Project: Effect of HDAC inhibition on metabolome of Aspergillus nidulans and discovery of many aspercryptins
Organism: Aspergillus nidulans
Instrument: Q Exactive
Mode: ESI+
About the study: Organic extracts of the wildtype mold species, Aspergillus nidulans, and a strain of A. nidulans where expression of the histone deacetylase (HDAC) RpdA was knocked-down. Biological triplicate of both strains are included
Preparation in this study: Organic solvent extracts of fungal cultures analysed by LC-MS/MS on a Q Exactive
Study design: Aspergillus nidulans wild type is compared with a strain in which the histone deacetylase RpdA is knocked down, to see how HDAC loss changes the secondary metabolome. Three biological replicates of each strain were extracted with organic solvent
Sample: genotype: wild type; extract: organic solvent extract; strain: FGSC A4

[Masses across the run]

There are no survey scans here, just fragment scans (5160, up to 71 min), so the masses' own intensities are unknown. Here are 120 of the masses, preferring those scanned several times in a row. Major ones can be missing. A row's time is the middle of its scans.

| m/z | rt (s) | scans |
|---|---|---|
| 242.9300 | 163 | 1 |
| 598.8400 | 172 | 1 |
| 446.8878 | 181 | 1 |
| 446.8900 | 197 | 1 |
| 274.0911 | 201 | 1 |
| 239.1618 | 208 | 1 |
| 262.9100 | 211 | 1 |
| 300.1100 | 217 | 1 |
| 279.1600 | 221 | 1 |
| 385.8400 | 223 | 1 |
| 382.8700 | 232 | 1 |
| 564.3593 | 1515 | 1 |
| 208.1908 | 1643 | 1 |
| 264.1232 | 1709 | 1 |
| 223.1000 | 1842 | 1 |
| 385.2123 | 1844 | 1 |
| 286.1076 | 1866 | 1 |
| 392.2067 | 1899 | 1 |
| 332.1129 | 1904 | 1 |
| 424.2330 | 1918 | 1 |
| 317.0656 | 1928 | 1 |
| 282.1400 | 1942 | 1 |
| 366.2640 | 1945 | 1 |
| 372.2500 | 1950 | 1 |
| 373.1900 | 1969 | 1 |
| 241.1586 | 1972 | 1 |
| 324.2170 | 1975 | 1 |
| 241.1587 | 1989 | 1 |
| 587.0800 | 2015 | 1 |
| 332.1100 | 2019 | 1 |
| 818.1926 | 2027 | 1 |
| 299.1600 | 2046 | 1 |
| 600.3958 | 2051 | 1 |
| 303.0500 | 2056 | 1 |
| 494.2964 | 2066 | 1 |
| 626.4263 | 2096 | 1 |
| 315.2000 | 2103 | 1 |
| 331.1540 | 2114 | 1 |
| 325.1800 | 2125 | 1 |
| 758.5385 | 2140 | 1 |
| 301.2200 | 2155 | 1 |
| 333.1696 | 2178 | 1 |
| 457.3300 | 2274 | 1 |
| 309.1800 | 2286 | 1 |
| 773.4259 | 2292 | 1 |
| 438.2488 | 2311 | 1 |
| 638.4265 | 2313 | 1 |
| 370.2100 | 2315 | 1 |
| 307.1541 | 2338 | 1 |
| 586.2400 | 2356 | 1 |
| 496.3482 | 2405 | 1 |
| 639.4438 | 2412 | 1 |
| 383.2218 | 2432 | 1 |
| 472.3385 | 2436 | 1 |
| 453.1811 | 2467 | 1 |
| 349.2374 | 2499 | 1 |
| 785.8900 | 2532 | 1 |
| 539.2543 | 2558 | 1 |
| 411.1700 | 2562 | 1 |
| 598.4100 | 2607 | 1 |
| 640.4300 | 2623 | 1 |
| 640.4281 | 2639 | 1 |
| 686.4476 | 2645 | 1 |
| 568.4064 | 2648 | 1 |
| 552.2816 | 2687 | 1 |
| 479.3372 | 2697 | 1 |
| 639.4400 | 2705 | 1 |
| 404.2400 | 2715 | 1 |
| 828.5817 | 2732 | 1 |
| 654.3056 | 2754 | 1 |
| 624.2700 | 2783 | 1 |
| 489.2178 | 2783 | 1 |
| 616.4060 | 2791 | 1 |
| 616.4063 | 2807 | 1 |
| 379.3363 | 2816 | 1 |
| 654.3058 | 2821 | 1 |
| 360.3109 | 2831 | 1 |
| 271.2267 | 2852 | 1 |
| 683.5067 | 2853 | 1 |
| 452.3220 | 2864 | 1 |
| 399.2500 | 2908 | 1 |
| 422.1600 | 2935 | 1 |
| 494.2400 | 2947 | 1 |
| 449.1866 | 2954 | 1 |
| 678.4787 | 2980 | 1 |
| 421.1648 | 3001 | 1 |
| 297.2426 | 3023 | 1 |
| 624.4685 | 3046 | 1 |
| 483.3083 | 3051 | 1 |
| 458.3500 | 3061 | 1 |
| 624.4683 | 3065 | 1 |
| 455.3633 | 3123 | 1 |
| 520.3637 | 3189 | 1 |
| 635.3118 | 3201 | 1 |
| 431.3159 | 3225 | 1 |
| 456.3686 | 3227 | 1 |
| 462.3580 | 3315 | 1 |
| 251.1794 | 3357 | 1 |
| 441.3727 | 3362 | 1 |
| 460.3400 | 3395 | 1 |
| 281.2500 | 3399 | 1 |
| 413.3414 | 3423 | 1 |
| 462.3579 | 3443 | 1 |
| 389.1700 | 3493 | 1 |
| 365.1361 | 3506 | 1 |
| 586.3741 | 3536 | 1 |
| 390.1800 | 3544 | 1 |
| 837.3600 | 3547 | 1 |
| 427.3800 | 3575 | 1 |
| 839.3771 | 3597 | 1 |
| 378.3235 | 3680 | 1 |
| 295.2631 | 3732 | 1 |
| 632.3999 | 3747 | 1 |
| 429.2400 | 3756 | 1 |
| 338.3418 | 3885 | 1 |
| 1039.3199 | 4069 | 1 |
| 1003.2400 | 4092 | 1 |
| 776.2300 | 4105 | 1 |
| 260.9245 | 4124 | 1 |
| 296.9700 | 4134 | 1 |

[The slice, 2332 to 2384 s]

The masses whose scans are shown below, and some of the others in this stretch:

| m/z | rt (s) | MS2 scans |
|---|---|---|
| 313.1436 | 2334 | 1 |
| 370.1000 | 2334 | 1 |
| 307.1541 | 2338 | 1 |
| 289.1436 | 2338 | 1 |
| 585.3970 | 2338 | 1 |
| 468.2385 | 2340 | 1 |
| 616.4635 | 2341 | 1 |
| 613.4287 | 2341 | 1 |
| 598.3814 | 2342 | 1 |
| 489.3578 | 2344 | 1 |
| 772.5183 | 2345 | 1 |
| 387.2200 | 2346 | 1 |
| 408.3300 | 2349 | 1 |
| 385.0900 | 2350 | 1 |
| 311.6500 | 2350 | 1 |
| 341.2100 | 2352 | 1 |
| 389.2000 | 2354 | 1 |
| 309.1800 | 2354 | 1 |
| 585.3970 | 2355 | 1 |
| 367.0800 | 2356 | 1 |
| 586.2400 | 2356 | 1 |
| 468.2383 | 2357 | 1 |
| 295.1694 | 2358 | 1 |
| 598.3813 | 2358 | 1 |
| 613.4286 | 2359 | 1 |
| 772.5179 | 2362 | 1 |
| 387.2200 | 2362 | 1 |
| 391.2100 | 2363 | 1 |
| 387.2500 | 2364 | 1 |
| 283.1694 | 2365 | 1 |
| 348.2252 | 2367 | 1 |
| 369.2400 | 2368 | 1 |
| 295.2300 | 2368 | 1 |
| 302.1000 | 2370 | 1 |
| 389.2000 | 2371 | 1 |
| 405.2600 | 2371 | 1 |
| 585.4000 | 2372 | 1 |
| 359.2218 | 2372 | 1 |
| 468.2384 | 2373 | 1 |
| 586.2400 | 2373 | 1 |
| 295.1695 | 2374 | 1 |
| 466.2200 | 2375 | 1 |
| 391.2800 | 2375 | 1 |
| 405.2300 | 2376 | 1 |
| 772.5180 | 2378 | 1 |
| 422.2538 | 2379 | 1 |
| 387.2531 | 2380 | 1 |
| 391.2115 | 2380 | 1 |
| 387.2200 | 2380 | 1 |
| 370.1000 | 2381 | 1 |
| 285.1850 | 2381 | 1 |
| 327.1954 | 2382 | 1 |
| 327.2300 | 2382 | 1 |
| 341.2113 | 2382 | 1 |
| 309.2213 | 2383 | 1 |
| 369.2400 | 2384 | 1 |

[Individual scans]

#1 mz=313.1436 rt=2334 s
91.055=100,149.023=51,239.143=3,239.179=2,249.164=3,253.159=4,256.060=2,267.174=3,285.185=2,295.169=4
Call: [M+H]+ of C19H20O4; probably Benzyl butyl phthalate, CCCCOC(=O)c1ccccc1C(=O)OCc1ccccc1 or a near isomer. Likely class: Benzene and substituted derivatives.
Assigned peaks:
91.055 C7H7+
149.023 C8H5O3+
Chance of each structure for C19H20O4 [M+H]+:
Benzyl butyl phthalate, CCCCOC(=O)c1ccccc1C(=O)OCc1ccccc1 43%
not listed 57%

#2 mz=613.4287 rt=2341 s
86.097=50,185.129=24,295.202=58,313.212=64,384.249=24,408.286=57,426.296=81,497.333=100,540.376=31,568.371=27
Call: [M+NH4]+ of C30H53N5O7; a weak lead is Isariin B, CCCCCCC1CC(=O)NCC(=O)NC(C(C)C)C(=O)NC(CC(C)C)C(=O)NC(C)C(=O)NC(C(C)C)C(=O)O1 or something close to it. Likely class: Peptidomimetics.
Assigned peaks:
86.097 C5H12N+
185.129 C9H17N2O2+
295.202 C16H27N2O3+
497.333 C25H45N4O6+
540.376 C27H50N5O6+ loss of C3H7NO
568.371 C28H50N5O7+ loss of C2H7N

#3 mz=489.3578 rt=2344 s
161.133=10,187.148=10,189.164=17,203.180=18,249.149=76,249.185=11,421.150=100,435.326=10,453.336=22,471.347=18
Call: The ion is C30H49O5+.
Assigned peaks:
161.133 C12H17+
187.148 C14H19+
189.164 C14H21+
203.180 C15H23+
249.149 C15H21O3+
249.185 C16H25O2+
435.326 C30H43O2+ loss of 3 H2O
453.336 C30H45O3+ loss of 2 H2O
471.347 C30H47O4+ loss of H2O

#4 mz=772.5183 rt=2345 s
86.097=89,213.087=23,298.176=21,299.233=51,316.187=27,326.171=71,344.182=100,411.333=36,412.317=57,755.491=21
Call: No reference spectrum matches. Formula: undetermined. By mass alone: 86.097 C5H12N+.

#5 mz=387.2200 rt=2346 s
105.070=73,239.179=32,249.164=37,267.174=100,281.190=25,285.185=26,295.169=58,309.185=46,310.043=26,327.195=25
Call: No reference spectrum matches. Ranked ion formulas (unconfirmed): C22H32N2O2P+, score 0.14. By mass alone: 105.070 C8H9+.

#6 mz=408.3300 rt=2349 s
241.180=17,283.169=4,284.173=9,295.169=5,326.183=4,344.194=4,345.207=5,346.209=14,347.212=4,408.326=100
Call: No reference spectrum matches. Formula: undetermined.

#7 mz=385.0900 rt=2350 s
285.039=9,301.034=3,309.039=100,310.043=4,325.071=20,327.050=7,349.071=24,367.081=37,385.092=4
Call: Ion formula probably C18H18NaO8+.

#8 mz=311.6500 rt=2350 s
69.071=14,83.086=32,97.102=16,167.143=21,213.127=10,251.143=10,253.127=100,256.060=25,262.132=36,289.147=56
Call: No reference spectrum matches. Formula: undetermined. By mass alone: 97.102 C7H13+, 83.086 C6H11+, 69.071 C5H9+.

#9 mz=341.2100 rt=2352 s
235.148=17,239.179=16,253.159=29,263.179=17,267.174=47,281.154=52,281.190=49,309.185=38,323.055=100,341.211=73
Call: The ion is C22H29O3+.
Assigned peaks:
235.148 C18H19+
239.179 C18H23+
253.159 C18H21O+ loss of C4H8O2
263.179 C20H23+ loss of C2H6O3
267.174 C19H23O+ loss of C3H6O2
281.154 C19H21O2+ loss of C3H8O
281.190 C20H25O+ loss of C2H4O2
309.185 C21H25O2+ loss of CH4O
341.211 C22H29O3+ (precursor)

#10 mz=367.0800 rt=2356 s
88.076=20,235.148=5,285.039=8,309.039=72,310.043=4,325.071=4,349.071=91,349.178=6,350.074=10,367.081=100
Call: Likely formula C20H14O7 ([M+H]+, ion C20H15O7+).
Assigned peaks:
285.039 C15H9O6+ loss of C5H6O
309.039 C17H9O6+ loss of C3H6O
325.071 C18H13O6+ loss of C2H2O
349.071 C20H13O6+ loss of H2O
367.081 C20H15O7+ (precursor)
Chance of each structure for C20H14O7 [M+H]+:
CC12CC=CC(O1)c1c(cc3c(c1O)C(=O)c1c(O)cc(O)cc1C3=O)O2 20%
not listed 80%

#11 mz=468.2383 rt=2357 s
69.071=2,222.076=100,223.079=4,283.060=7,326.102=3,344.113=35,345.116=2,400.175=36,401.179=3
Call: Ion formula probably C27H34NO6+.
Assigned peaks:
222.076 C11H12NO4+
283.060 C16H11O5+
344.113 C18H18NO6+
400.175 C22H26NO6+ loss of C5H8

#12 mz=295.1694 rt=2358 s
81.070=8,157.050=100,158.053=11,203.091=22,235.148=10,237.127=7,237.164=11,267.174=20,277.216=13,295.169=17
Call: The ion is C20H23O2+. Much of the strong signal is not assigned to this ion.

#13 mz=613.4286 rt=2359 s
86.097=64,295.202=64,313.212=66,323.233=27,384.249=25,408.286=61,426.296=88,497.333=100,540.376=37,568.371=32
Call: [M+NH4]+ of C30H53N5O7; a weak lead is Isariin B, CCCCCCC1CC(=O)NCC(=O)NC(C(C)C)C(=O)NC(CC(C)C)C(=O)NC(C)C(=O)NC(C(C)C)C(=O)O1 or something close to it.
Assigned peaks:
86.097 C5H12N+
295.202 C16H27N2O3+
497.333 C25H45N4O6+
540.376 C27H50N5O6+ loss of C3H7NO
568.371 C28H50N5O7+ loss of C2H7N

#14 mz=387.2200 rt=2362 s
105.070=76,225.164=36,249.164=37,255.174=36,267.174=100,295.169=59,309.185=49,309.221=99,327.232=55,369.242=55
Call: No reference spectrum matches. Ranked ion formulas (unconfirmed): C22H32N2O2P+, score 0.09. By mass alone: 105.070 C8H9+.

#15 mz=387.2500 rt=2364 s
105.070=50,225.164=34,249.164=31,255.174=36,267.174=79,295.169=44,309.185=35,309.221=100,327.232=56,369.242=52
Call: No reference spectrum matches. Formula: undetermined. By mass alone: 105.070 C8H9+.

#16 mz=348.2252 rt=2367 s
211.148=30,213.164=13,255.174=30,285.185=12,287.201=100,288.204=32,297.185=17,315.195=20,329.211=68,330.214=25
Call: Likely formula C21H30O4 ([M+H]+, ion C21H31O4+). What was isolated is the M+1 isotope of that ion.

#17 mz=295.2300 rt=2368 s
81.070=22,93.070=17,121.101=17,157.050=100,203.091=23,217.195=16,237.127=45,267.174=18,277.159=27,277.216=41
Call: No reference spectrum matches. Formula: undetermined. By mass alone: 93.070 C7H9+, 81.070 C6H9+.

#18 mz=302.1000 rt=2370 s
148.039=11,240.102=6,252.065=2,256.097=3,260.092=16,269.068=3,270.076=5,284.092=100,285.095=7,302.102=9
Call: Ion formula probably C16H16NO5+.
Assigned peaks:
148.039 C8H6NO2+
240.102 C15H14NO2+ loss of CH2O3
260.092 C14H14NO4+ loss of C2H2O
270.076 C15H12NO4+ loss of CH4O
284.092 C16H14NO4+ loss of H2O
302.102 C16H16NO5+ (precursor)

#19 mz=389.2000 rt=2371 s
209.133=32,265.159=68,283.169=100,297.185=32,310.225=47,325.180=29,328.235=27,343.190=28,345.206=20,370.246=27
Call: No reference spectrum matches. Formula: undetermined.

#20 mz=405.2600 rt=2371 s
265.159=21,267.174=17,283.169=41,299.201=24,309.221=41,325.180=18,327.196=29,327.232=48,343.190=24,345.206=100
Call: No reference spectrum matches. Formula: undetermined.

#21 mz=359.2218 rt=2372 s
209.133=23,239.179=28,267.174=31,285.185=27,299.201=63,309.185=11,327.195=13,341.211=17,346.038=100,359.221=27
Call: The ion is C22H31O4+.
Assigned peaks:
209.133 C16H17+
239.179 C18H23+
267.174 C19H23O+ loss of C3H8O3
285.185 C19H25O2+ loss of C3H6O2
299.201 C20H27O2+ loss of C2H4O2
309.185 C21H25O2+
327.195 C21H27O3+ loss of CH4O
341.211 C22H29O3+ loss of H2O
359.221 C22H31O4+ (precursor)

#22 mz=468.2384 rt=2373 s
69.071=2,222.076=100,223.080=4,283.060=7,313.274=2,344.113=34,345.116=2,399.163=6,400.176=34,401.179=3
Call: Ion formula probably C27H34NO6+.
Assigned peaks:
222.076 C11H12NO4+
283.060 C16H11O5+
344.113 C18H18NO6+
400.176 C22H26NO6+ loss of C5H8

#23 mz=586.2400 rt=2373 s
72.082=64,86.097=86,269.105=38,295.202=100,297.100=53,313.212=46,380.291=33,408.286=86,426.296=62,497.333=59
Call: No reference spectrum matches. Formula: undetermined. By mass alone: 86.097 C5H12N+, 72.082 C4H10N+. Commonly read as 86.097 (leucine or isoleucine immonium), though other structures fit.

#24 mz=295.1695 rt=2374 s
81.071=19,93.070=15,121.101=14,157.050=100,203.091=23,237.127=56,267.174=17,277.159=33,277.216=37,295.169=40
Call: The ion is C20H23O2+.
Assigned peaks:
81.071 C6H9+
93.070 C7H9+
121.101 C9H13+
237.127 C17H17O+ loss of C3H6O
267.174 C19H23O+ loss of CO
277.159 C20H21O+ loss of H2O
295.169 C20H23O2+ (precursor)

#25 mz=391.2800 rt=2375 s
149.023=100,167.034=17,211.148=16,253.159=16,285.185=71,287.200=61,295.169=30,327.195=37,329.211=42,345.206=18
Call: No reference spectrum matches. Formula: undetermined.

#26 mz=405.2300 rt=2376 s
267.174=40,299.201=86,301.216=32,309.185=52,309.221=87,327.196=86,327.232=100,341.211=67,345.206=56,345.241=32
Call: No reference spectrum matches. Ranked ion formulas (unconfirmed): C24H29N4O2+, score 0.11.

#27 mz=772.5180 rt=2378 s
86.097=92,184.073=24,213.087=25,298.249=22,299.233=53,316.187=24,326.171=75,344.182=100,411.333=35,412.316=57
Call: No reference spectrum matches. Formula: undetermined. By mass alone: 86.097 C5H12N+.

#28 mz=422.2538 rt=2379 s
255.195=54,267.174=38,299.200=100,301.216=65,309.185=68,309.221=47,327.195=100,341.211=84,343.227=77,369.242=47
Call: Likely formula C23H32O6 ([M+NH4]+, ion C23H36NO6+).
Assigned peaks:
255.195 C15H27O3+
299.200 C20H27O2+
301.216 C20H29O2+
309.185 C21H25O2+
309.221 C22H29O+
327.195 C21H27O3+
341.211 C22H29O3+
343.227 C22H31O3+ loss of CH5NO3

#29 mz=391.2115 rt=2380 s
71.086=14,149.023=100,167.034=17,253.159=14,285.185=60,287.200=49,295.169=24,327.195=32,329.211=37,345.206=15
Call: The ion is C22H31O6+.
Assigned peaks:
71.086 C5H11+
149.023 C8H5O3+
167.034 C8H7O4+
253.159 C18H21O+
285.185 C19H25O2+
287.200 C19H27O2+
295.169 C20H23O2+
327.195 C21H27O3+ loss of CH2O2 + H2O
329.211 C21H29O3+ loss of CH2O3
345.206 C21H29O4+ loss of CH2O2

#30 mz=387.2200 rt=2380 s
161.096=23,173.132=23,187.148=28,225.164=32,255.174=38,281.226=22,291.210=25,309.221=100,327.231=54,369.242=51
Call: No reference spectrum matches. Formula: undetermined. By mass alone: 173.132 C13H17+.

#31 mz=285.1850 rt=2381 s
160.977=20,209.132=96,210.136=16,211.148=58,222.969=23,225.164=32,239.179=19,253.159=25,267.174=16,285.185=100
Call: The ion is C19H25O2+.
Assigned peaks:
209.132 C16H17+ loss of C3H8O2
211.148 C16H19+ loss of C3H6O2
225.164 C17H21+ loss of C2H4O2
239.179 C18H23+ loss of CH2O2
253.159 C18H21O+ loss of CH4O
267.174 C19H23O+ loss of H2O
285.185 C19H25O2+ (precursor)

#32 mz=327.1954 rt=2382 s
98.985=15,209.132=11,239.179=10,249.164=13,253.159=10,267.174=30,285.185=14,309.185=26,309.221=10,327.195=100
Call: The ion is C21H27O3+.
Assigned peaks:
209.132 C16H17+
239.179 C18H23+ loss of C3H4O3
249.164 C19H21+ loss of C2H6O3
253.159 C18H21O+ loss of C3H6O2
267.174 C19H23O+ loss of C2H4O2
285.185 C19H25O2+ loss of C2H2O
309.185 C21H25O2+ loss of H2O
327.195 C21H27O3+ (precursor)

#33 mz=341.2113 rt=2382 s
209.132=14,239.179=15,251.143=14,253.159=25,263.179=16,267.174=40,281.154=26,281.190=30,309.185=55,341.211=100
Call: The ion is C22H29O3+.
Assigned peaks:
209.132 C16H17+
239.179 C18H23+
251.143 C18H19O+ loss of C4H10O2
253.159 C18H21O+ loss of C4H8O2
263.179 C20H23+ loss of C2H6O3
267.174 C19H23O+ loss of C3H6O2
281.154 C19H21O2+ loss of C3H8O
281.190 C20H25O+ loss of C2H4O2
309.185 C21H25O2+ loss of CH4O
341.211 C22H29O3+ (precursor)

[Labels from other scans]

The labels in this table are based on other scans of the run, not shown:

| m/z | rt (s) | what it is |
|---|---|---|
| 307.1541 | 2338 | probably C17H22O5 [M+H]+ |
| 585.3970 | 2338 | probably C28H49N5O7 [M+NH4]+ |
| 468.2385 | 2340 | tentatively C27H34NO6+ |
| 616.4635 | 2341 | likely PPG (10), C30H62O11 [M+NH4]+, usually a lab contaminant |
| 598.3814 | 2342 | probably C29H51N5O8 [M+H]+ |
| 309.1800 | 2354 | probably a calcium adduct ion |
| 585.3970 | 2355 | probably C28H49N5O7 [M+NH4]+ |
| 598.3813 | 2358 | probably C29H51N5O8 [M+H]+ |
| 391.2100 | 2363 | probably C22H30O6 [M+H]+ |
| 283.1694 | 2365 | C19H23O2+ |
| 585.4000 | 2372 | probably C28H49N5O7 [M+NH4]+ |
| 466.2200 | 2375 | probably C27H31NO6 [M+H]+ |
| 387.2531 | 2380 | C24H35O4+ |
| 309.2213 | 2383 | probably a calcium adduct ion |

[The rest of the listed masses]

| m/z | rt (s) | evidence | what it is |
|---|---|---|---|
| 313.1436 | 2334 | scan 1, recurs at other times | likely Benzyl butyl phthalate or an isomer, C19H20O4 [M+H]+, usually a lab contaminant (perhaps background, or a peak's tail) |
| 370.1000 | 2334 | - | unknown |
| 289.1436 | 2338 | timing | probably [M+H-H2O]+ of the molecule that gives 307.1541 (C17H22O5) |
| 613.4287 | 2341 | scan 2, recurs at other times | tentatively Isariin B or an isomer, C30H53N5O7 [M+NH4]+ (perhaps background, or a peak's tail) |
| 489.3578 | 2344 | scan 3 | C30H49O5+ |
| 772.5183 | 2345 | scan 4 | unknown |
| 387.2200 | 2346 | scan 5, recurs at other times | unknown (perhaps background, or a peak's tail) |
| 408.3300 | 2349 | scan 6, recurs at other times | unknown (perhaps background, or a peak's tail) |
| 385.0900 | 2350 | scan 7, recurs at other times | tentatively C18H18NaO8+ (perhaps background, or a peak's tail) |
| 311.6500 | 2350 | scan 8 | unknown |
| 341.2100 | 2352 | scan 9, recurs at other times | C22H29O3+ (perhaps background, or a peak's tail) |
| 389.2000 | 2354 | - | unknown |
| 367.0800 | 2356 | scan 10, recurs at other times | probably C20H14O7 [M+H]+ (perhaps background, or a peak's tail) |
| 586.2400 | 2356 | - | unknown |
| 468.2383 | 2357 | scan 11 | tentatively C27H34NO6+ |
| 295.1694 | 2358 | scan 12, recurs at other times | probably C20H23O2+ (the spectrum may be mixed) (perhaps background, or a peak's tail) |
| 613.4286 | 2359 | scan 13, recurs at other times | tentatively Isariin B or an isomer, C30H53N5O7 [M+NH4]+ (perhaps background, or a peak's tail) |
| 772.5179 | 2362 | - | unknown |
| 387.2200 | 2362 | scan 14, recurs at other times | unknown (perhaps background, or a peak's tail) |
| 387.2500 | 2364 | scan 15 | unknown |
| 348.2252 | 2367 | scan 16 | perhaps an isotope peak of C21H31O4+ |
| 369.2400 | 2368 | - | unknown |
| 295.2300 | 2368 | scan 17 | unknown |
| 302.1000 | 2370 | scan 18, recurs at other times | tentatively C16H16NO5+ (perhaps background, or a peak's tail) |
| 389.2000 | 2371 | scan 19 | unknown |
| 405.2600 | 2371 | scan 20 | unknown |
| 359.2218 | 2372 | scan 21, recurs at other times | C22H31O4+ (perhaps background, or a peak's tail) |
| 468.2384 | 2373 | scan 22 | tentatively C27H34NO6+ |
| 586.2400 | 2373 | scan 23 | unknown |
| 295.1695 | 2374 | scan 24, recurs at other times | C20H23O2+ (perhaps background, or a peak's tail) |
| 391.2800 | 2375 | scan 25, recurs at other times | unknown (perhaps background, or a peak's tail) |
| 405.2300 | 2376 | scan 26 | unknown |
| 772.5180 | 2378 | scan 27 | unknown |
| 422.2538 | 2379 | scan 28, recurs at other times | probably C23H32O6 [M+NH4]+ (perhaps background, or a peak's tail) |
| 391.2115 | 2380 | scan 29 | C22H31O6+ |
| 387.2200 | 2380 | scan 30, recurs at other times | unknown (perhaps background, or a peak's tail) |
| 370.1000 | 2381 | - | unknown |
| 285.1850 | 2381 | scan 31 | C19H25O2+ |
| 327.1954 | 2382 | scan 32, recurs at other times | C21H27O3+ (perhaps background, or a peak's tail) |
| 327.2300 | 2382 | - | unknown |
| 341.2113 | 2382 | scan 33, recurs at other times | C22H29O3+ (perhaps background, or a peak's tail) |
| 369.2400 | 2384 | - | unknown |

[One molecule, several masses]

- At 2338 s, 2 masses probably come from one molecule, C17H22O5: 307.1541 [M+H]+ and 289.1436 [M+H-H2O]+.